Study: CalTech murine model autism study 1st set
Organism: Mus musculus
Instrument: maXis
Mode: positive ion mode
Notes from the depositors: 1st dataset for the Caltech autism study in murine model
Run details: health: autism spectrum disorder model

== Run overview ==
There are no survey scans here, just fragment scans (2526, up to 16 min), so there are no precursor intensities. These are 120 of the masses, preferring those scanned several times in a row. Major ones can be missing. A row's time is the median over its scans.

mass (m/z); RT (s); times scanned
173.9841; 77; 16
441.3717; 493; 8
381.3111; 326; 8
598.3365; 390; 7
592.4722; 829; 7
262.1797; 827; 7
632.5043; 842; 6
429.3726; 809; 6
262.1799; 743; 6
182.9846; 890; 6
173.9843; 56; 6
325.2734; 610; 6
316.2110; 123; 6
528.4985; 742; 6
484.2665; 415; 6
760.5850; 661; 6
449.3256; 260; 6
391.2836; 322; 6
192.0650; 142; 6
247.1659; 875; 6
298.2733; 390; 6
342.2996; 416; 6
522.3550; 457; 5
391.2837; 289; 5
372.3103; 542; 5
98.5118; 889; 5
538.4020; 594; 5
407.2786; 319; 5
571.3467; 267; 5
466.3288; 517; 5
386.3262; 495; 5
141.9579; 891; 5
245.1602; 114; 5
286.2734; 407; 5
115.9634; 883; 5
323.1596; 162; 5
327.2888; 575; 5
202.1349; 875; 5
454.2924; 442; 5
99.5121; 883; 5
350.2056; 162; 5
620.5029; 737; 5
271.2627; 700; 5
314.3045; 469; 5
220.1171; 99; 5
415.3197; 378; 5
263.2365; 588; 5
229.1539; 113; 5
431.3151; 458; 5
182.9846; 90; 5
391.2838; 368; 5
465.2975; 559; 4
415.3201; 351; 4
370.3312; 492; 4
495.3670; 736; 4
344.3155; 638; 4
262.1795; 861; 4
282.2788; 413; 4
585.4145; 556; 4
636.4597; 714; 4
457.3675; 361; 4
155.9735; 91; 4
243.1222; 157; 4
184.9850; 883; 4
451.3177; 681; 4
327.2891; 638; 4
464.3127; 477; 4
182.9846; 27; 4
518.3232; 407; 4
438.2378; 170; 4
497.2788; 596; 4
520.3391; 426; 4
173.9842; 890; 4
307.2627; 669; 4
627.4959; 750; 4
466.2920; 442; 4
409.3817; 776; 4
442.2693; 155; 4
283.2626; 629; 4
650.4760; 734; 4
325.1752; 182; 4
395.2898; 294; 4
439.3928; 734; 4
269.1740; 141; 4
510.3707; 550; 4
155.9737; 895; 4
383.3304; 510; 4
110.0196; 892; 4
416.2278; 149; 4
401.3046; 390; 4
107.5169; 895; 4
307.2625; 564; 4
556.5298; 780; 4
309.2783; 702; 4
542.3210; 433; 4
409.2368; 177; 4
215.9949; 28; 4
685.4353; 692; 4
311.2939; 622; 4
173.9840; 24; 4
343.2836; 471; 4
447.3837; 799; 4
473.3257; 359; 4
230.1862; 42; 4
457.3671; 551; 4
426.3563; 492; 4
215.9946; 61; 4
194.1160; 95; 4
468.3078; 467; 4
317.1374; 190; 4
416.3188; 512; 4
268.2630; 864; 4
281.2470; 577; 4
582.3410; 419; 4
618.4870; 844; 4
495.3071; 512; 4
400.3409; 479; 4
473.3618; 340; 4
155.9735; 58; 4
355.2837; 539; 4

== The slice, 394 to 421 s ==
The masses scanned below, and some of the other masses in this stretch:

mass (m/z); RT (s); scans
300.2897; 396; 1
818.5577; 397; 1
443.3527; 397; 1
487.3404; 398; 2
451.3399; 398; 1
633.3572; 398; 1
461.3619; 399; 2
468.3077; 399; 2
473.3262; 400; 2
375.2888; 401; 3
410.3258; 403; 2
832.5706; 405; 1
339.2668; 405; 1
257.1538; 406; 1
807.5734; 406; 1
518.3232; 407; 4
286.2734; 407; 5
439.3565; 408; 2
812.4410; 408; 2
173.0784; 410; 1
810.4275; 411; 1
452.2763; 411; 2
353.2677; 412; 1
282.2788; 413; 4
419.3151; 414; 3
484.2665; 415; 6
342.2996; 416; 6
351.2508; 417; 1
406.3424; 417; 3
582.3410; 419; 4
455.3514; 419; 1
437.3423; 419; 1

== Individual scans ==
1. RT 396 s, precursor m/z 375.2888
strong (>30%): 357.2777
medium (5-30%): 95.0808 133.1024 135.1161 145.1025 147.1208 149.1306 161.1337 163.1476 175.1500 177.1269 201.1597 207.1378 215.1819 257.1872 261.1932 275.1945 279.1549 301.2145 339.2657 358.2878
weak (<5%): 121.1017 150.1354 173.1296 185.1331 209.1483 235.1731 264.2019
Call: Ion formula C24H39O3+; adduct and structure open. Estimated probability 1.00.
Assigned peaks:
- m/z 358.2878 C24H38O2+•
- m/z 357.2777 C24H37O2+ (loss of H2O)
- m/z 339.2657 C24H35O+ (loss of 2 H2O)
- m/z 301.2145 C20H29O2+ (loss of C4H10O)
- m/z 207.1378 C13H19O2+
- m/z 185.1331 C14H17+
- m/z 177.1269 C12H17O+
- m/z 163.1476 C12H19+
- m/z 135.1161 C10H15+
- m/z 121.1017 C9H13+

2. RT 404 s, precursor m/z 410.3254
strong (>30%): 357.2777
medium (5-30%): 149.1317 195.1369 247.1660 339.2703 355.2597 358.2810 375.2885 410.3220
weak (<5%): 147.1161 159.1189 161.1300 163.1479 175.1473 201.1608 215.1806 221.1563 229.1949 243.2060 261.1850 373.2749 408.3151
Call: [M+NH4]+ of C24H40O4; a weak lead is ChenoDeoxyCholic acid, CC(CCC(=O)O)C1CCC2C3C(O)CC4CC(O)CCC4(C)C3CCC12C or something close to it. A better scan would help confirm this. Estimated probability 0.52.
Chance of each structure for C24H40O4 [M+NH4]+:
- ChenoDeoxyCholic acid, CC(CCC(=O)O)C1CCC2C3C(O)CC4CC(O)CCC4(C)C3CCC12C, p=0.09
- Hyodeoxycholic acid, CC(CCC(=O)O)C1CCC2C3CC(O)C4CC(O)CCC4(C)C3CCC12C, p=0.06
- Deoxycholic acid, CC(CCC(=O)O)C1CCC2C3CCC4CC(O)CCC4(C)C3CC(O)C12C, p=0.04
- not listed, p=0.81
Assigned peaks:
- m/z 375.2885 C24H39O3+ (loss of H2O + NH3)
- m/z 357.2777 C24H37O2+ (loss of 2 H2O + NH3)
- m/z 195.1369 C12H19O2+
- m/z 149.1317 C11H17+
- m/z 147.1161 C11H15+

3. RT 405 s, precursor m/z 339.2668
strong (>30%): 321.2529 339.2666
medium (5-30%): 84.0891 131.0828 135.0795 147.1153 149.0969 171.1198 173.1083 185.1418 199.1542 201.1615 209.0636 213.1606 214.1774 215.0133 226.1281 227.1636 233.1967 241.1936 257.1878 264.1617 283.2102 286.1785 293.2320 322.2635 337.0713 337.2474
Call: Formula: undetermined. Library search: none.

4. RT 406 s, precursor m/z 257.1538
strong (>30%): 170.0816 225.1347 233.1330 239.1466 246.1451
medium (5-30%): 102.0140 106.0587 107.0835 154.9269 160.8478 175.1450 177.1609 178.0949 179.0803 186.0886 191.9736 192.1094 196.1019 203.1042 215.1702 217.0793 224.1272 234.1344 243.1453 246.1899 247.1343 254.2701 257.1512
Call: Formula: undetermined. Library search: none.

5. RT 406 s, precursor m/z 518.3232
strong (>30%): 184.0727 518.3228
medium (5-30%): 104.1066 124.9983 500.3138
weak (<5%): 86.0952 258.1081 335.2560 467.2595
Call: [M+H]+ of LPC 18:3, C26H48NO7P (rule-based lipid annotation).
Assigned peaks:
- m/z 518.3228 C26H49NO7P+ (precursor)
- m/z 500.3138 C26H47NO6P+ (loss of H2O)
- m/z 335.2560 C21H35O3+
- m/z 258.1081 C8H21NO6P+
- m/z 184.0727 C5H15NO4P+
- m/z 104.1066 C5H14NO+
- m/z 86.0952 C5H12N+

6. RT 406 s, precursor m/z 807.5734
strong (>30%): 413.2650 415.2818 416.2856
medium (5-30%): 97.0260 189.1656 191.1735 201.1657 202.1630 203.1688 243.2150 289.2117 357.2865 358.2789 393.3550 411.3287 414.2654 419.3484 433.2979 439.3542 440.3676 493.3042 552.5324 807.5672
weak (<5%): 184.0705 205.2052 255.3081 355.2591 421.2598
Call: Elutes with scan 2, and the two masses fit one molecule, C24H40O4, as [M+NH4]+ there and [2M+Na]+ here. So this ion is probably C48H80NaO8+.
Assigned peaks:
- m/z 807.5672 C48H80NaO8+ (precursor)
- m/z 421.2598 C24H37O6+
- m/z 419.3484 C25H48NaO3+
- m/z 413.2650 C24H38NaO4+
- m/z 355.2591 C22H36NaO2+
- m/z 289.2117 C17H30NaO2+
- m/z 97.0260 C3H6NaO2+

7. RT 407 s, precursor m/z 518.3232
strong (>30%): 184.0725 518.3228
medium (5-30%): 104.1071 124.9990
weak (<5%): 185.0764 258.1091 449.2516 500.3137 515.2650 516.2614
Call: Fragments are those of a lysophosphatidylcholine. Mass fits LPC 18:3, C26H48NO7P, as [M+H]+. The chain is known only by its carbons and double bonds.
Assigned peaks:
- m/z 518.3228 C26H49NO7P+ (precursor)
- m/z 500.3137 C26H47NO6P+ (loss of H2O)
- m/z 258.1091 C8H21NO6P+
- m/z 184.0725 C5H15NO4P+
- m/z 124.9990 C2H6O4P+
- m/z 104.1071 C5H14NO+

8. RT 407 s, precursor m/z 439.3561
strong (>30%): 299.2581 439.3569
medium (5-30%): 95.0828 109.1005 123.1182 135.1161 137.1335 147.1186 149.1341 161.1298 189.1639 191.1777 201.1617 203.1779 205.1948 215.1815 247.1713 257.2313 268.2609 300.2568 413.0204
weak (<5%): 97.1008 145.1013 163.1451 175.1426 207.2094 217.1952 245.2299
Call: Ion formula C30H47O2+; adduct and structure open. A better scan would help confirm this. Much of the strong signal is not assigned to this ion.

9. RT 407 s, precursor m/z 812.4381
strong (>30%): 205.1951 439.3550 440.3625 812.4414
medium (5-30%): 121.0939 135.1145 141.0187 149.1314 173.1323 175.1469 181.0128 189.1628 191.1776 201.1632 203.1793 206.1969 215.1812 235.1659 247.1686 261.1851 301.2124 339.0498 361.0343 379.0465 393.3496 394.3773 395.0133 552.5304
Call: Likely formula C41H62O15 ([M+NH4]+, ion C41H66NO15+). Estimated probability 0.89.
Chance of each structure for C41H62O15 [M+NH4]+:
- Betavulgaroside IV, CC1(C)CCC2(C(=O)O)CCC3(C)C(=CCC4C5(C)CCC(OC6OC(C(=O)O)C(O)C(OC(OCC(=O)O)C(O)C(=O)O)C6O)C(C)(C)C5CCC43C)C2C1, p=0.48
- CC1C(OC2OC(C(=O)O)C(O)C(O)C2OC2OC(C(=O)O)C(O)C(O)C2O)CCC2(C)C1CCC1(C)C2CC=C2C3CC(C)(C(=O)O)CCC3(C)CCC21C, p=0.09
- not listed, p=0.43
Assigned peaks:
- m/z 812.4414 C41H66NO15+ (precursor)
- m/z 440.3625 C30H48O2+•
- m/z 439.3550 C30H47O2+
- m/z 393.3496 C29H45+
- m/z 339.0498 C18H11O7+
- m/z 261.1851 C17H25O2+
- m/z 247.1686 C16H23O2+
- m/z 205.1951 C15H25+
- m/z 203.1793 C15H23+
- m/z 201.1632 C15H21+
- m/z 189.1628 C14H21+
- m/z 181.0128 C8H5O5+
- m/z 175.1469 C13H19+
- m/z 173.1323 C13H17+
- m/z 149.1314 C11H17+
- m/z 141.0187 C6H5O4+

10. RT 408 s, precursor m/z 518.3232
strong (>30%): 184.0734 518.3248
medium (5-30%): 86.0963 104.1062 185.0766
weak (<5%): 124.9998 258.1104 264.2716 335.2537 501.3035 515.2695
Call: Level 3: LPC 18:3 | C26H48NO7P | [M+H]+. The chain is known only by its carbons and double bonds.
Assigned peaks:
- m/z 518.3248 C26H49NO7P+ (precursor)
- m/z 258.1104 C8H21NO6P+
- m/z 184.0734 C5H15NO4P+
- m/z 104.1062 C5H14NO+
- m/z 86.0963 C5H12N+

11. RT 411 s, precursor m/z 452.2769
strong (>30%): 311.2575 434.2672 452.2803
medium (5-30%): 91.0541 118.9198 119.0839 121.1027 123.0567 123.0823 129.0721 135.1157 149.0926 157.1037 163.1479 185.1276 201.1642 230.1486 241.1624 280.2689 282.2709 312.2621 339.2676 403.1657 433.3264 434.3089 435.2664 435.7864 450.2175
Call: LPE 16:1, C21H42NO7P, [M+H]+; lysophosphatidylethanolamine by its class-specific fragments.
Assigned peaks:
- m/z 452.2803 C21H43NO7P+ (precursor)
- m/z 434.2672 C21H41NO6P+ (loss of H2O)
- m/z 311.2575 C19H35O3+
- m/z 201.1642 C15H21+
- m/z 163.1479 C12H19+
- m/z 135.1157 C10H15+
- m/z 91.0541 C7H7+

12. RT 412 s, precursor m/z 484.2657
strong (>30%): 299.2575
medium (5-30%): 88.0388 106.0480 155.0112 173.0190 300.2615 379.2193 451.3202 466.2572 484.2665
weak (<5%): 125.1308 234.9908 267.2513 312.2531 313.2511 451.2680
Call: A weak lead: LPS 15:0, C21H42NO9P, [M+H]+. Estimated probability 0.52.
Assigned peaks:
- m/z 484.2665 C21H43NO9P+ (precursor)
- m/z 466.2572 C21H41NO8P+ (loss of H2O)
- m/z 312.2531 C18H34NO3+
- m/z 299.2575 C18H35O3+
- m/z 88.0388 C3H6NO2+

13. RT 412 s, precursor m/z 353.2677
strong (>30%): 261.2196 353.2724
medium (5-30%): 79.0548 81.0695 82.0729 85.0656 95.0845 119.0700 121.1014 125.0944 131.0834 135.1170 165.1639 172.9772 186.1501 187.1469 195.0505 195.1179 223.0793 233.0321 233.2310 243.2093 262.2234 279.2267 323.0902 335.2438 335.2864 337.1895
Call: Ranked ion formulas (unconfirmed): C21H37O4+ 0.57. Top candidate: [M+H]+ of C21H36O4. If C21H37O4+: fragments: 261.2196 C18H29O+, 243.2093 C18H27+, 187.1469 C14H19+, 165.1639 C12H21+, 135.1170 C10H15+, 121.1014 C9H13+, 119.0700 C5H11O3+, 95.0845 C7H11+, 85.0656 C5H9O+, 81.0695 C6H9+, 79.0548 C6H7+. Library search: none.

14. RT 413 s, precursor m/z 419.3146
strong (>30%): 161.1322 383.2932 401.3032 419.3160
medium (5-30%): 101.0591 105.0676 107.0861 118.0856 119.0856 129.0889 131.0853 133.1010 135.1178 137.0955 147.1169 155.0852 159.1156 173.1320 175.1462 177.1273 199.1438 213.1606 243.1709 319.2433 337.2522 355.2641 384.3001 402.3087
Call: Likely formula C26H42O4 ([M+H]+, ion C26H43O4+). Estimated probability 0.88.
Assigned peaks:
- m/z 419.3160 C26H43O4+ (precursor)
- m/z 401.3032 C26H41O3+ (loss of H2O)
- m/z 384.3001 C26H40O2+•
- m/z 383.2932 C26H39O2+ (loss of 2 H2O)
- m/z 355.2641 C24H35O2+
- m/z 337.2522 C24H33O+
- m/z 177.1273 C12H17O+
- m/z 173.1320 C13H17+
- m/z 161.1322 C12H17+
- m/z 159.1156 C12H15+
- m/z 155.0852 C12H11+
- m/z 147.1169 C11H15+
- m/z 137.0955 C9H13O+
- m/z 133.1010 C10H13+
- m/z 131.0853 C10H11+
- m/z 119.0856 C9H11+
- m/z 107.0861 C8H11+
- m/z 101.0591 C5H9O2+

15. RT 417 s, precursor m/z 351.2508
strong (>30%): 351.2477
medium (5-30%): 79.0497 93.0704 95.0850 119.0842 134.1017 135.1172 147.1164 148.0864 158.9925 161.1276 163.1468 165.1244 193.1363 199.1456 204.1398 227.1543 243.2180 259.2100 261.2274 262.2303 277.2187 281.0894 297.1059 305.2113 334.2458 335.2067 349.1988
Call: By mass alone: 148.0864 C8H10N3+, 147.1164 C11H15+, 135.1172 C10H15+, 95.0850 C7H11+, 93.0704 C7H9+. Formula: undetermined. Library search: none.

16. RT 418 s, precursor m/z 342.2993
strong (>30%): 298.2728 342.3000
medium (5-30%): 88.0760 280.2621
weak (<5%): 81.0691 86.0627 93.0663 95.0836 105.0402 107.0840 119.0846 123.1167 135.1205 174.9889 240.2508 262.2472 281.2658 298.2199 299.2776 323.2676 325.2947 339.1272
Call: Ion formula probably C20H40NO3+. A better scan would help confirm this. Estimated probability 0.87.
Assigned peaks:
- m/z 342.3000 C20H40NO3+ (precursor)
- m/z 298.2728 C18H36NO2+ (loss of C2H4O)
- m/z 280.2621 C18H34NO+ (loss of C2H6O2)
- m/z 88.0760 C4H10NO+
- m/z 81.0691 C6H9+

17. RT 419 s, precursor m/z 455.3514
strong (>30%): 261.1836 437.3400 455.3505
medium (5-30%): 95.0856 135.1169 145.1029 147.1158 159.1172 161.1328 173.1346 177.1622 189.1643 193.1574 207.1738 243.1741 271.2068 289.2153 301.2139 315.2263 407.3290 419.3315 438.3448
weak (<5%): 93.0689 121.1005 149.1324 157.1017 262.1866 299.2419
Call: Ion formula C30H47O3+; adduct and structure open. Estimated probability 1.00. Likely class: Prenol lipids.
Assigned peaks:
- m/z 455.3505 C30H47O3+ (precursor)
- m/z 437.3400 C30H45O2+ (loss of H2O)
- m/z 419.3315 C30H43O+ (loss of 2 H2O)
- m/z 407.3290 C29H43O+ (loss of CH4O2)
- m/z 301.2139 C20H29O2+
- m/z 289.2153 C19H29O2+
- m/z 261.1836 C17H25O2+
- m/z 243.1741 C17H23O+
- m/z 207.1738 C14H23O+
- m/z 193.1574 C13H21O+
- m/z 189.1643 C14H21+
- m/z 161.1328 C12H17+
- m/z 159.1172 C12H15+
- m/z 157.1017 C12H13+
- m/z 149.1324 C11H17+
- m/z 147.1158 C11H15+
- m/z 135.1169 C10H15+
- m/z 121.1005 C9H13+
- m/z 95.0856 C7H11+
- m/z 93.0689 C7H9+

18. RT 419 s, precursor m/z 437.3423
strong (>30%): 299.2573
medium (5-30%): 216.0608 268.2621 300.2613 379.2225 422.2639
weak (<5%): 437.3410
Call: Ion formula probably C30H45O2+. Another ion of the same compound would help confirm this. Much of the strong signal is not assigned to this ion.

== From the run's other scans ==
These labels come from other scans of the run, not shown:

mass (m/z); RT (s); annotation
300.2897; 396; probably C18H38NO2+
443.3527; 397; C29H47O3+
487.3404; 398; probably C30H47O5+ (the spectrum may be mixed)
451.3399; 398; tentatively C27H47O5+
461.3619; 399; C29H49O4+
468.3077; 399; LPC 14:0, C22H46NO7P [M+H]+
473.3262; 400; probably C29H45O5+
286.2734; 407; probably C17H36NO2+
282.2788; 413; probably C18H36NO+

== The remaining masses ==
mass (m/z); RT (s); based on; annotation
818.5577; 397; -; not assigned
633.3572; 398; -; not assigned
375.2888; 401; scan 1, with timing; probably [M+H-H2O]+ of the molecule that gives 410.3258 (tentatively ChenoDeoxyCholic acid or an isomer)
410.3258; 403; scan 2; tentatively ChenoDeoxyCholic acid or an isomer, C24H40O4 [M+NH4]+
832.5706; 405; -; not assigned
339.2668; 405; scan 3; not assigned
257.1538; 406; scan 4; not assigned
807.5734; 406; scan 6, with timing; probably [2M+Na]+ of the molecule that gives 410.3258 (tentatively ChenoDeoxyCholic acid or an isomer)
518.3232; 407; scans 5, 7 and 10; LPC 18:3, C26H48NO7P [M+H]+
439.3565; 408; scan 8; probably C30H47O2+ (the spectrum may be mixed)
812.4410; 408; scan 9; probably C41H62O15 [M+NH4]+
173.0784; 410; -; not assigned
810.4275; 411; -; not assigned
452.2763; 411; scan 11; LPE 16:1, C21H42NO7P [M+H]+
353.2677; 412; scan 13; not assigned
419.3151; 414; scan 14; probably C26H42O4 [M+H]+
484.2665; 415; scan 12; tentatively LPS 15:0, C21H42NO9P [M+H]+
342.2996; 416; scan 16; tentatively C20H40NO3+
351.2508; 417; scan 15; not assigned
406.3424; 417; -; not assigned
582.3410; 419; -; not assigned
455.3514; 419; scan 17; C30H47O3+
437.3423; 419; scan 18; tentatively C30H45O2+ (the spectrum may be mixed)

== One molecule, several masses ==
- At 403 s, 3 masses probably come from one molecule, tentatively ChenoDeoxyCholic acid or an isomer (C24H40O4): 410.3258 [M+NH4]+, 375.2888 [M+H-H2O]+ and 807.5734 [2M+Na]+.